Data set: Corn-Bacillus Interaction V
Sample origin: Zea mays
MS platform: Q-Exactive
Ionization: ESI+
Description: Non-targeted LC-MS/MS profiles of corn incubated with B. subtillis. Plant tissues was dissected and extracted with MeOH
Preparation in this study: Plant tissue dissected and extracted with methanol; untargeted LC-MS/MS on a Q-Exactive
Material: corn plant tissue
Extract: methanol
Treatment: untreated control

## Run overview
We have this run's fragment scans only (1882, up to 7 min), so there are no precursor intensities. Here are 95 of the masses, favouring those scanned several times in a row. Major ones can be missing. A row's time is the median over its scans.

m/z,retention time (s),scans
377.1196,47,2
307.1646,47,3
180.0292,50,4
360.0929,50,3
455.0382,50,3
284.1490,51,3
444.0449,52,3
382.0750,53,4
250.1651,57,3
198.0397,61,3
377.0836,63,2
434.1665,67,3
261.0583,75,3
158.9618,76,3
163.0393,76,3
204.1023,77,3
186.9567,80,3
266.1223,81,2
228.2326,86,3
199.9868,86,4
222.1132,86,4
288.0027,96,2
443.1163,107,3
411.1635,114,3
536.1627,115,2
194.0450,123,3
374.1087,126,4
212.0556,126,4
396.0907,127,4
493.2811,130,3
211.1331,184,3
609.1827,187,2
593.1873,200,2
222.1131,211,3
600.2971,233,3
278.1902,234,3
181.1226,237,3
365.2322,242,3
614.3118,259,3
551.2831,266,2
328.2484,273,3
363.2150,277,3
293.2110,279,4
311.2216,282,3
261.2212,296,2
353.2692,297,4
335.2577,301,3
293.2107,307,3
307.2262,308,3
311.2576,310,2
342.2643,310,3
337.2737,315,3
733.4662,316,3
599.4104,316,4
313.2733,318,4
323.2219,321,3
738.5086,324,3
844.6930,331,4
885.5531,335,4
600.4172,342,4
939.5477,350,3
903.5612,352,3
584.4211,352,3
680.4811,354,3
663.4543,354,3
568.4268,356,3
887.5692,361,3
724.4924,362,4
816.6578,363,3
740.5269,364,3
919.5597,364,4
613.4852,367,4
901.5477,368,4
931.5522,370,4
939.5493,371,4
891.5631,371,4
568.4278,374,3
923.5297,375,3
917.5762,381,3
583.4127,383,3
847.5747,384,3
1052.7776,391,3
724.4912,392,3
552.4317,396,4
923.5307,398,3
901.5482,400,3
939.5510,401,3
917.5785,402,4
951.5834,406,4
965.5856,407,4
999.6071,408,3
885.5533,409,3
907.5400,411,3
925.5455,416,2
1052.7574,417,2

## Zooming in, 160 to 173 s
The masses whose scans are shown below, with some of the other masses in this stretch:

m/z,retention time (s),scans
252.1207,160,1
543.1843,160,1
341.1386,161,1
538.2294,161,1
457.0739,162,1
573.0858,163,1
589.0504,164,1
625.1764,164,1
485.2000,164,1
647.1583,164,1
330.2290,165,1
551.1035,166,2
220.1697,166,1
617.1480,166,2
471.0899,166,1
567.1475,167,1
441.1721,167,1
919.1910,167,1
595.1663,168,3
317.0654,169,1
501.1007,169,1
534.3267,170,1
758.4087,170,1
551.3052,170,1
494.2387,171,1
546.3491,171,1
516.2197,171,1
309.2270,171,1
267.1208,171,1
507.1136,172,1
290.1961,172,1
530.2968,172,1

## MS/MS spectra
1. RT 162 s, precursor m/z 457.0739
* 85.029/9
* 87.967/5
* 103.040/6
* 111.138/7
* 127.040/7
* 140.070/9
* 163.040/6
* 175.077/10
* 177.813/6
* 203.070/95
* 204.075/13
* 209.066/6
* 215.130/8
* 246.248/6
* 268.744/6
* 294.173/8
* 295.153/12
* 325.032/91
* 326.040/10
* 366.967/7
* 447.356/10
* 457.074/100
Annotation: Tentatively avicularin, O=c1c(OC2OC(CO)C(O)C2O)c(-c2ccc(O)c(O)c2)oc2cc(O)cc(O)c12 or a related isomer (C20H18O11, [M+Na]+).
Peaks:
  457.074: C20H18NaO11+ precursor
  326.040: C15H11NaO7+•
  325.032: C15H10NaO7+
  203.070: C12H11O3+
  127.040: C6H7O3+
  85.029: C4H5O2+
Ranked candidates for C20H18O11 [M+Na]+:
  avicularin, O=c1c(OC2OC(CO)C(O)C2O)c(-c2ccc(O)c(O)c2)oc2cc(O)cc(O)c12 (29%)
  other (71%)

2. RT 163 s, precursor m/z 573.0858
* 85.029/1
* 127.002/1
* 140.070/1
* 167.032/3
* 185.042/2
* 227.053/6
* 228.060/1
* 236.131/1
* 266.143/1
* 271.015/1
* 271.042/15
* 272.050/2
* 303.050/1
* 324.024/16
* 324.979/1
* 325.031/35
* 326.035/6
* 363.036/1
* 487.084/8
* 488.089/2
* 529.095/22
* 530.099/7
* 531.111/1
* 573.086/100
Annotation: [M+Na]+ of C24H22O15. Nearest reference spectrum Quercetin 3-O-malonylglucoside, O=C(O)CC(=O)OCC1OC(Oc2c(-c3ccc(O)c(O)c3)oc3cc(O)cc(O)c3c2=O)C(O)C(O)C1O; the fit is partial, so an isomer is as likely. Class: Phenylpropanoids and polyketides / Flavonoids.
Peaks:
  573.086: C24H22NaO15+ precursor
  529.095: C23H22NaO13+ (CO2 lost)
  487.084: C21H20NaO12+ (C3H2O3 lost)
  325.031: C15H10NaO7+
  324.024: C15H9NaO7+•
  303.050: C15H11O7+
  271.042: C9H12NaO8+
  227.053: C8H12NaO6+
  185.042: C6H10NaO5+
  167.032: C6H8NaO4+

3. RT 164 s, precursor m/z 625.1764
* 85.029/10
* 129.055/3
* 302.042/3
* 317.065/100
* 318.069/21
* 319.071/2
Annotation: [M+H]+ of isorhamnetin-3-O-rutinoside (C28H32O16); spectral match. COc1cc(-c2oc3cc(O)cc(O)c3c(=O)c2OC2OC(COC3OC(C)C(O)C(O)C3O)C(O)C(O)C2O)ccc1O Alternative with the same formula: Isorhamnetin 3-O-neohesperidoside (COc1cc(-c2oc3cc(O)cc(O)c3c(=O)c2OC2OC(CO)C(O)C(O)C2OC2OC(C)C(O)C(O)C2O)ccc1O). Compound class: Phenylpropanoids and polyketides > Flavonoids.
Peaks:
  317.065: C16H13O7+
  129.055: C6H9O3+
  85.029: C4H5O2+

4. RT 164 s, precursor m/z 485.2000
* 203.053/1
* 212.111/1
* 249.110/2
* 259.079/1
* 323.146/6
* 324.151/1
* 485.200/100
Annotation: Ion C21H34NaO11+, likely [M+Na]+ of C21H34O11; structure open.
Peaks:
  485.200: C21H34NaO11+ precursor
  323.146: C15H24NaO6+
  259.079: C9H16NaO7+
  249.110: C12H18NaO4+
  203.053: C6H12NaO6+

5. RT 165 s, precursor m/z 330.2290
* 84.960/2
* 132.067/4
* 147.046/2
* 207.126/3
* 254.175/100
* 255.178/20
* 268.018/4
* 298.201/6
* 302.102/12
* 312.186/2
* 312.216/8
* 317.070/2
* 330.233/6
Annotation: Ion formula probably C17H32NO5+. This scan alone may not settle the call.
Peaks:
  312.216: C17H30NO4+ (H2O lost)
  298.201: C16H28NO4+ (CH4O lost)
  254.175: C14H24NO3+ (C3H8O2 lost)

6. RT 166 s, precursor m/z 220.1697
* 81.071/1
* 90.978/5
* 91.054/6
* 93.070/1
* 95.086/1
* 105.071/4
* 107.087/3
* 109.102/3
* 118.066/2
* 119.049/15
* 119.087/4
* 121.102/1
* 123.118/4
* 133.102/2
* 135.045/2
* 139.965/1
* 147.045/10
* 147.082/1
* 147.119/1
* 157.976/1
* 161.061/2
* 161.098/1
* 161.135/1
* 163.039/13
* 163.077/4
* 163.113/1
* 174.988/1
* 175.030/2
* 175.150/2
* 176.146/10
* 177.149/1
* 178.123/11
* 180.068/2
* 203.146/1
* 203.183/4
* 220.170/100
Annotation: Ion C14H22NO+, likely [M+H]+ of C14H21NO; structure open.

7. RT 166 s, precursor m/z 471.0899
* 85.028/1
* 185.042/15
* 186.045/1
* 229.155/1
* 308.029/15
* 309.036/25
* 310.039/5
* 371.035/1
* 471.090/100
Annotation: [M+Na]+ of C21H20O11; probably Kaempferol-3-O-glucoside, O=c1c(OC2OC(CO)C(O)C(O)C2O)c(-c2ccc(O)cc2)oc2cc(O)cc(O)c12 or a near isomer. Likely class: Flavonoids.
Peaks:
  471.090: C21H20NaO11+ precursor
  309.036: C15H10NaO6+
  308.029: C15H9NaO6+•
  185.042: C6H10NaO5+

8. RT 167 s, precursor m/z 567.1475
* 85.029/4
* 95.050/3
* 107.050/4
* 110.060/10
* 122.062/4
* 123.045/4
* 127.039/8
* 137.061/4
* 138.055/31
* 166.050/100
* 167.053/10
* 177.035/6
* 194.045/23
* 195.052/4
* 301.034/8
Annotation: Small ions: 138.055 C7H8NO2+, 110.060 C6H8NO+.

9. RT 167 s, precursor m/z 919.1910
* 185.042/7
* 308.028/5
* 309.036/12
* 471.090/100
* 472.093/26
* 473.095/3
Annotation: Comes out with scan 7, and the two masses fit one molecule, C21H20O11, as [M+Na]+ there and [2M+Na]+ here. The ion is then C42H40NaO22+.
Peaks:
  471.090: C21H20NaO11+
  309.036: C15H10NaO6+
  185.042: C6H10NaO5+

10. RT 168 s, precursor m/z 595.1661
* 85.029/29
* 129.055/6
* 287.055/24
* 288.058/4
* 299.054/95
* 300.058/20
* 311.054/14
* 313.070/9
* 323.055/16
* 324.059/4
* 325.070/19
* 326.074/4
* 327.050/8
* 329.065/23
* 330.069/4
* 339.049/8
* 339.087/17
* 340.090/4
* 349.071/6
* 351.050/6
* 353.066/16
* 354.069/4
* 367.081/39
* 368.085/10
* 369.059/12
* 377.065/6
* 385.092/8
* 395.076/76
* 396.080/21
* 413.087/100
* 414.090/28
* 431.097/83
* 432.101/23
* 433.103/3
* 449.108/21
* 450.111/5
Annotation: Ion formula C27H31O15+; adduct and structure open.
Peaks:
  449.108: C21H21O11+
  431.097: C21H19O10+
  413.087: C21H17O9+
  385.092: C20H17O8+
  369.059: C19H13O8+
  367.081: C20H15O7+
  353.066: C19H13O7+
  339.087: C19H15O6+
  339.049: C18H11O7+
  329.065: C17H13O7+
  327.050: C17H11O7+
  325.070: C18H13O6+
  323.055: C18H11O6+
  313.070: C17H13O6+
  311.054: C17H11O6+
  299.054: C16H11O6+
  287.055: C15H11O6+
  129.055: C6H9O3+
  85.029: C4H5O2+

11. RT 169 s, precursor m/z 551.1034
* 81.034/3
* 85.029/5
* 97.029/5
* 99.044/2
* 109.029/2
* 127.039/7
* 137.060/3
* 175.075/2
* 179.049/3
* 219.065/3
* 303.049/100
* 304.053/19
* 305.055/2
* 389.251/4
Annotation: Comes out with scan 2, and the two masses fit one molecule, C24H22O15, as [M+Na]+ there and [M+H]+ here. The ion is then C24H23O15+.
Peaks:
  303.049: C15H11O7+
  127.039: C6H7O3+
  97.029: C5H5O2+
  85.029: C4H5O2+

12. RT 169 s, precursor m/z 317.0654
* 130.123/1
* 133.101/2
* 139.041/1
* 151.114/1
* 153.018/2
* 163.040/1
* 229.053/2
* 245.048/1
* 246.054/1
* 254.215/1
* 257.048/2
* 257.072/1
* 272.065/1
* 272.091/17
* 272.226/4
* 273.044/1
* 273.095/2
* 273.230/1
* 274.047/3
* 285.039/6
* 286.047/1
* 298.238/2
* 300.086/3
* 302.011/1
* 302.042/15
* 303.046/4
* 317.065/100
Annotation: Ion formula probably C16H13O7+.

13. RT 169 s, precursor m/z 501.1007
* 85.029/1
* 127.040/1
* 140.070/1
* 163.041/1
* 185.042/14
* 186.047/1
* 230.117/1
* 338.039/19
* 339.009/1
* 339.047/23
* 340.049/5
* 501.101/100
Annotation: Tentatively Isorhamnetin-3-O-glucoside, COc1cc(-c2oc3cc(O)cc(O)c3c(=O)c2OC2OC(CO)C(O)C(O)C2O)ccc1O or a related isomer (C22H22O12, [M+Na]+). Likely class: Flavonoids.
Peaks:
  501.101: C22H22NaO12+ precursor
  339.047: C16H12NaO7+
  338.039: C16H11NaO7+•
  185.042: C6H10NaO5+
  85.029: C4H5O2+

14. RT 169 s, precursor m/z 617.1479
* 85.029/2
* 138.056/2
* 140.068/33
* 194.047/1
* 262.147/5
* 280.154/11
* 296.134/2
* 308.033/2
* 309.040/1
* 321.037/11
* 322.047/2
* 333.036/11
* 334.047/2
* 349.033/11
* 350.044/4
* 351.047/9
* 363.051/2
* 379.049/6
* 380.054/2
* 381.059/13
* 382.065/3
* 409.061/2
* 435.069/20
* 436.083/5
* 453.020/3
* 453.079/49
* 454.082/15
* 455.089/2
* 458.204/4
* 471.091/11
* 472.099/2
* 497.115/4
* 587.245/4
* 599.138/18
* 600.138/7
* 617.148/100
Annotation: [M+Na]+ of C27H30O15; probably 2''-O-rhamnosylisoorietin, CC1OC(OC2C(c3c(O)cc4oc(-c5ccc(O)c(O)c5)cc(=O)c4c3O)OC(CO)C(O)C2O)C(O)C(O)C1O or a near isomer.
Peaks:
  617.148: C27H30NaO15+ precursor
  599.138: C27H28NaO14+ (H2O lost)
  471.091: C21H20NaO11+
  453.079: C21H18NaO10+
  435.069: C21H16NaO9+
  379.049: C11H16NaO13+
  351.047: C17H12NaO7+
  349.033: C17H10NaO7+
  333.036: C17H10NaO6+
  321.037: C16H10NaO6+
  85.029: C4H5O2+
Ranked candidates for C27H30O15 [M+Na]+:
  2''-O-rhamnosylisoorietin, CC1OC(OC2C(c3c(O)cc4oc(-c5ccc(O)c(O)c5)cc(=O)c4c3O)OC(CO)C(O)C2O)C(O)C(O)C1O (31%)
  Orientin 2''-O-rhamnoside, CC1OC(OC2C(c3c(O)cc(O)c4c(=O)cc(-c5ccc(O)c(O)c5)oc34)OC(CO)C(O)C2O)C(O)C(O)C1O (4%)
  other (65%)

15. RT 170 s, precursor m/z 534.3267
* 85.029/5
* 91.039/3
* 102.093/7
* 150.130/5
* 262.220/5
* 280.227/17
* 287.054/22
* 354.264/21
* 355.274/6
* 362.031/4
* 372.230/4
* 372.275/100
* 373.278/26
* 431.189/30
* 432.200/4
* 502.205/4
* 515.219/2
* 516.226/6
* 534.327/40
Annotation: Mass differences fit C6H10O5 to 372.275, C6H12O6 to 354.264.

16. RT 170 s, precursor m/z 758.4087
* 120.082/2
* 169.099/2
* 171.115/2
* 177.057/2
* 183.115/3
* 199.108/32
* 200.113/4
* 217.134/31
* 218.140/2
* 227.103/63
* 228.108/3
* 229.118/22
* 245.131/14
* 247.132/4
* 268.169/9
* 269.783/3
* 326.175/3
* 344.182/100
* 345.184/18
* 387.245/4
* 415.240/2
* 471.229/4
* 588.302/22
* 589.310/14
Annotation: Ion C37H56N7O10+, likely [M+H]+ of C37H55N7O10; structure open. Likely class: Carboxylic acids and derivatives.
Peaks:
  589.310: C31H45N2O9+
  268.169: C18H22NO+
  229.118: C10H17N2O4+
  227.103: C10H15N2O4+
  217.134: C13H17N2O+
  199.108: C9H15N2O3+
Ranked candidates for C37H55N7O10 [M+H]+:
  CC(NC(=O)C(N)C(C)C)C(=O)N1CCCC1C(=O)NC(Cc1ccccc1)C(=O)N1CCCC1C(=O)NC(CCC(=O)O)C(=O)NC(C(=O)O)C(C)C (in silico) (22%)
  other (78%)

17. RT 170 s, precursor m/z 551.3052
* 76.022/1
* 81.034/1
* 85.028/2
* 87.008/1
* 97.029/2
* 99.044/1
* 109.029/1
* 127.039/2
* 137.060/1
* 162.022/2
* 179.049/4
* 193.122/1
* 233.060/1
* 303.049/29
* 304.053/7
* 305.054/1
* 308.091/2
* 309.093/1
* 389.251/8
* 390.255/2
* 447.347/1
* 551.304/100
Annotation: Ion formula C24H48NaO12+; adduct and structure open. Another ion of the same compound would help confirm this.

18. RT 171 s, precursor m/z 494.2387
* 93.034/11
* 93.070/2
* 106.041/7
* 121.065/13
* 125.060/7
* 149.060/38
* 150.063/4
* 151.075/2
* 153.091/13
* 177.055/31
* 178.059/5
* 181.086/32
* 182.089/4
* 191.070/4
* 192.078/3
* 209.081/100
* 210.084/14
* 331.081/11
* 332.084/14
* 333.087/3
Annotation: Ion C25H36NO9+, likely [M+NH4]+ of C25H32O9; structure open.
Peaks:
  209.081: C11H13O4+
  181.086: C10H13O3+
  177.055: C10H9O3+
  153.091: C9H13O2+
  149.060: C9H9O2+
  125.060: C7H9O2+
  121.065: C8H9O+
  93.034: C6H5O+
Ranked candidates for C25H32O9 [M+NH4]+:
  COc1cc(C(OC(C)=O)C(C)Oc2c(OC)cc(C=CCO)cc2OC)cc(OC)c1OC (12%)
  other (88%)

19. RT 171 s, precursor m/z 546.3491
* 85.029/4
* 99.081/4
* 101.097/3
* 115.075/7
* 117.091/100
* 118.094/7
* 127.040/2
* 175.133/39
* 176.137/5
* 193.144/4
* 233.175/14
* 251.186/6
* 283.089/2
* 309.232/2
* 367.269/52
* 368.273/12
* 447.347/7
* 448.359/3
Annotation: Ion C24H52NO12+, likely [M+NH4]+ of C24H48O12; structure open.
Peaks:
  367.269: C18H39O7+
  251.186: C12H27O5+
  233.175: C12H25O4+
  193.144: C9H21O4+
  175.133: C9H19O3+
  117.091: C6H13O2+
  115.075: C6H11O2+
Ranked candidates for C24H48O12 [M+NH4]+:
  CC(CO)OCC(C)OCC(C)OCC(C)OCC(C)OCC(C)OC1OC(CO)C(O)C(O)C1O (in silico) (8%)
  CC(O)COC(C)COC(C)COC(C)COC(C)COC(C)COC1OC(CO)C(O)C(O)C1O (in silico) (8%)
  other (84%)

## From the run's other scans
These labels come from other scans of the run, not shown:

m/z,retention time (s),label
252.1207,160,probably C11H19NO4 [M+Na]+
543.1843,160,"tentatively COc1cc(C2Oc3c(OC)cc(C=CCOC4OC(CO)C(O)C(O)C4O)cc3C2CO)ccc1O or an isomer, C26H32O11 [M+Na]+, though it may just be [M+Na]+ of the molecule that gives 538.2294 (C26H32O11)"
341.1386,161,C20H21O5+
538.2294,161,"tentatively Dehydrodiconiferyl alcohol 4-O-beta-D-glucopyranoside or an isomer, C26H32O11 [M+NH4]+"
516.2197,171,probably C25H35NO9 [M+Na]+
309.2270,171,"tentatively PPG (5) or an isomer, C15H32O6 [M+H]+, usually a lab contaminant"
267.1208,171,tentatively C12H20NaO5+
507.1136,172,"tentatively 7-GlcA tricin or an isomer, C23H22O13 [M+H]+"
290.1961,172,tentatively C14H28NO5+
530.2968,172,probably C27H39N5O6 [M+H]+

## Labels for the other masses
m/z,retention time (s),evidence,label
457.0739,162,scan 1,"tentatively avicularin or an isomer, C20H18O11 [M+Na]+"
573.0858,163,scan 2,"tentatively Quercetin 3-O-malonylglucoside or an isomer, C24H22O15 [M+Na]+"
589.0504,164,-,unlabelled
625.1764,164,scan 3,"putatively isorhamnetin-3-O-rutinoside or an isomer, C28H32O16 [M+H]+"
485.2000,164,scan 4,probably C21H34O11 [M+Na]+
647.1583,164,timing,probably [M+Na]+ of the molecule that gives 625.1764 (putatively isorhamnetin-3-O-rutinoside or an isomer)
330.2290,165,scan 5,tentatively C17H32NO5+
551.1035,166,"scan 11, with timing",probably [M+H]+ of the molecule that gives 573.0858 (tentatively Quercetin 3-O-malonylglucoside or an isomer)
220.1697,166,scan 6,probably C14H21NO [M+H]+
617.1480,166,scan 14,"likely 2''-O-rhamnosylisoorietin or an isomer, C27H30O15 [M+Na]+"
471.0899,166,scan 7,"likely Kaempferol-3-O-glucoside or an isomer, C21H20O11 [M+Na]+"
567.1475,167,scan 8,unlabelled
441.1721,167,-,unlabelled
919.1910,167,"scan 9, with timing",probably [2M+Na]+ of the molecule that gives 471.0899 (likely Kaempferol-3-O-glucoside or an isomer)
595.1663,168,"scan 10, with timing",probably [M+H]+ of the molecule that gives 617.1480 (likely 2''-O-rhamnosylisoorietin or an isomer)
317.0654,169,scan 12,tentatively C16H13O7+
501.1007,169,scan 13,"tentatively Isorhamnetin-3-O-glucoside or an isomer, C22H22O12 [M+Na]+"
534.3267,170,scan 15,unlabelled
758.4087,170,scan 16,probably C37H55N7O10 [M+H]+
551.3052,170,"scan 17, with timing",probably [M+Na]+ of the molecule that gives 546.3491 (C24H48O12)
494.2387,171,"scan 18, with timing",probably [M+H]+ of the molecule that gives 516.2197 (C25H35NO9)
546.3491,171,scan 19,probably C24H48O12 [M+NH4]+

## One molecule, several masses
- At 163 s, 2 masses probably come from one molecule, tentatively Quercetin 3-O-malonylglucoside or an isomer (C24H22O15): 573.0858 [M+Na]+ and 551.1035 [M+H]+.
- At 164 s, 2 masses probably come from one molecule, putatively isorhamnetin-3-O-rutinoside or an isomer (C28H32O16): 625.1764 [M+H]+ and 647.1583 [M+Na]+.
- At 166 s, 2 masses probably come from one molecule, likely 2''-O-rhamnosylisoorietin or an isomer (C27H30O15): 617.1480 [M+Na]+ and 595.1663 [M+H]+.
- At 166 s, 2 masses probably come from one molecule, likely Kaempferol-3-O-glucoside or an isomer (C21H20O11): 471.0899 [M+Na]+ and 919.1910 [2M+Na]+.
- At 171 s, 2 masses probably come from one molecule, C24H48O12: 546.3491 [M+NH4]+ and 551.3052 [M+Na]+.
- At 171 s, 2 masses probably come from one molecule, C25H35NO9: 516.2197 [M+Na]+ and 494.2387 [M+H]+.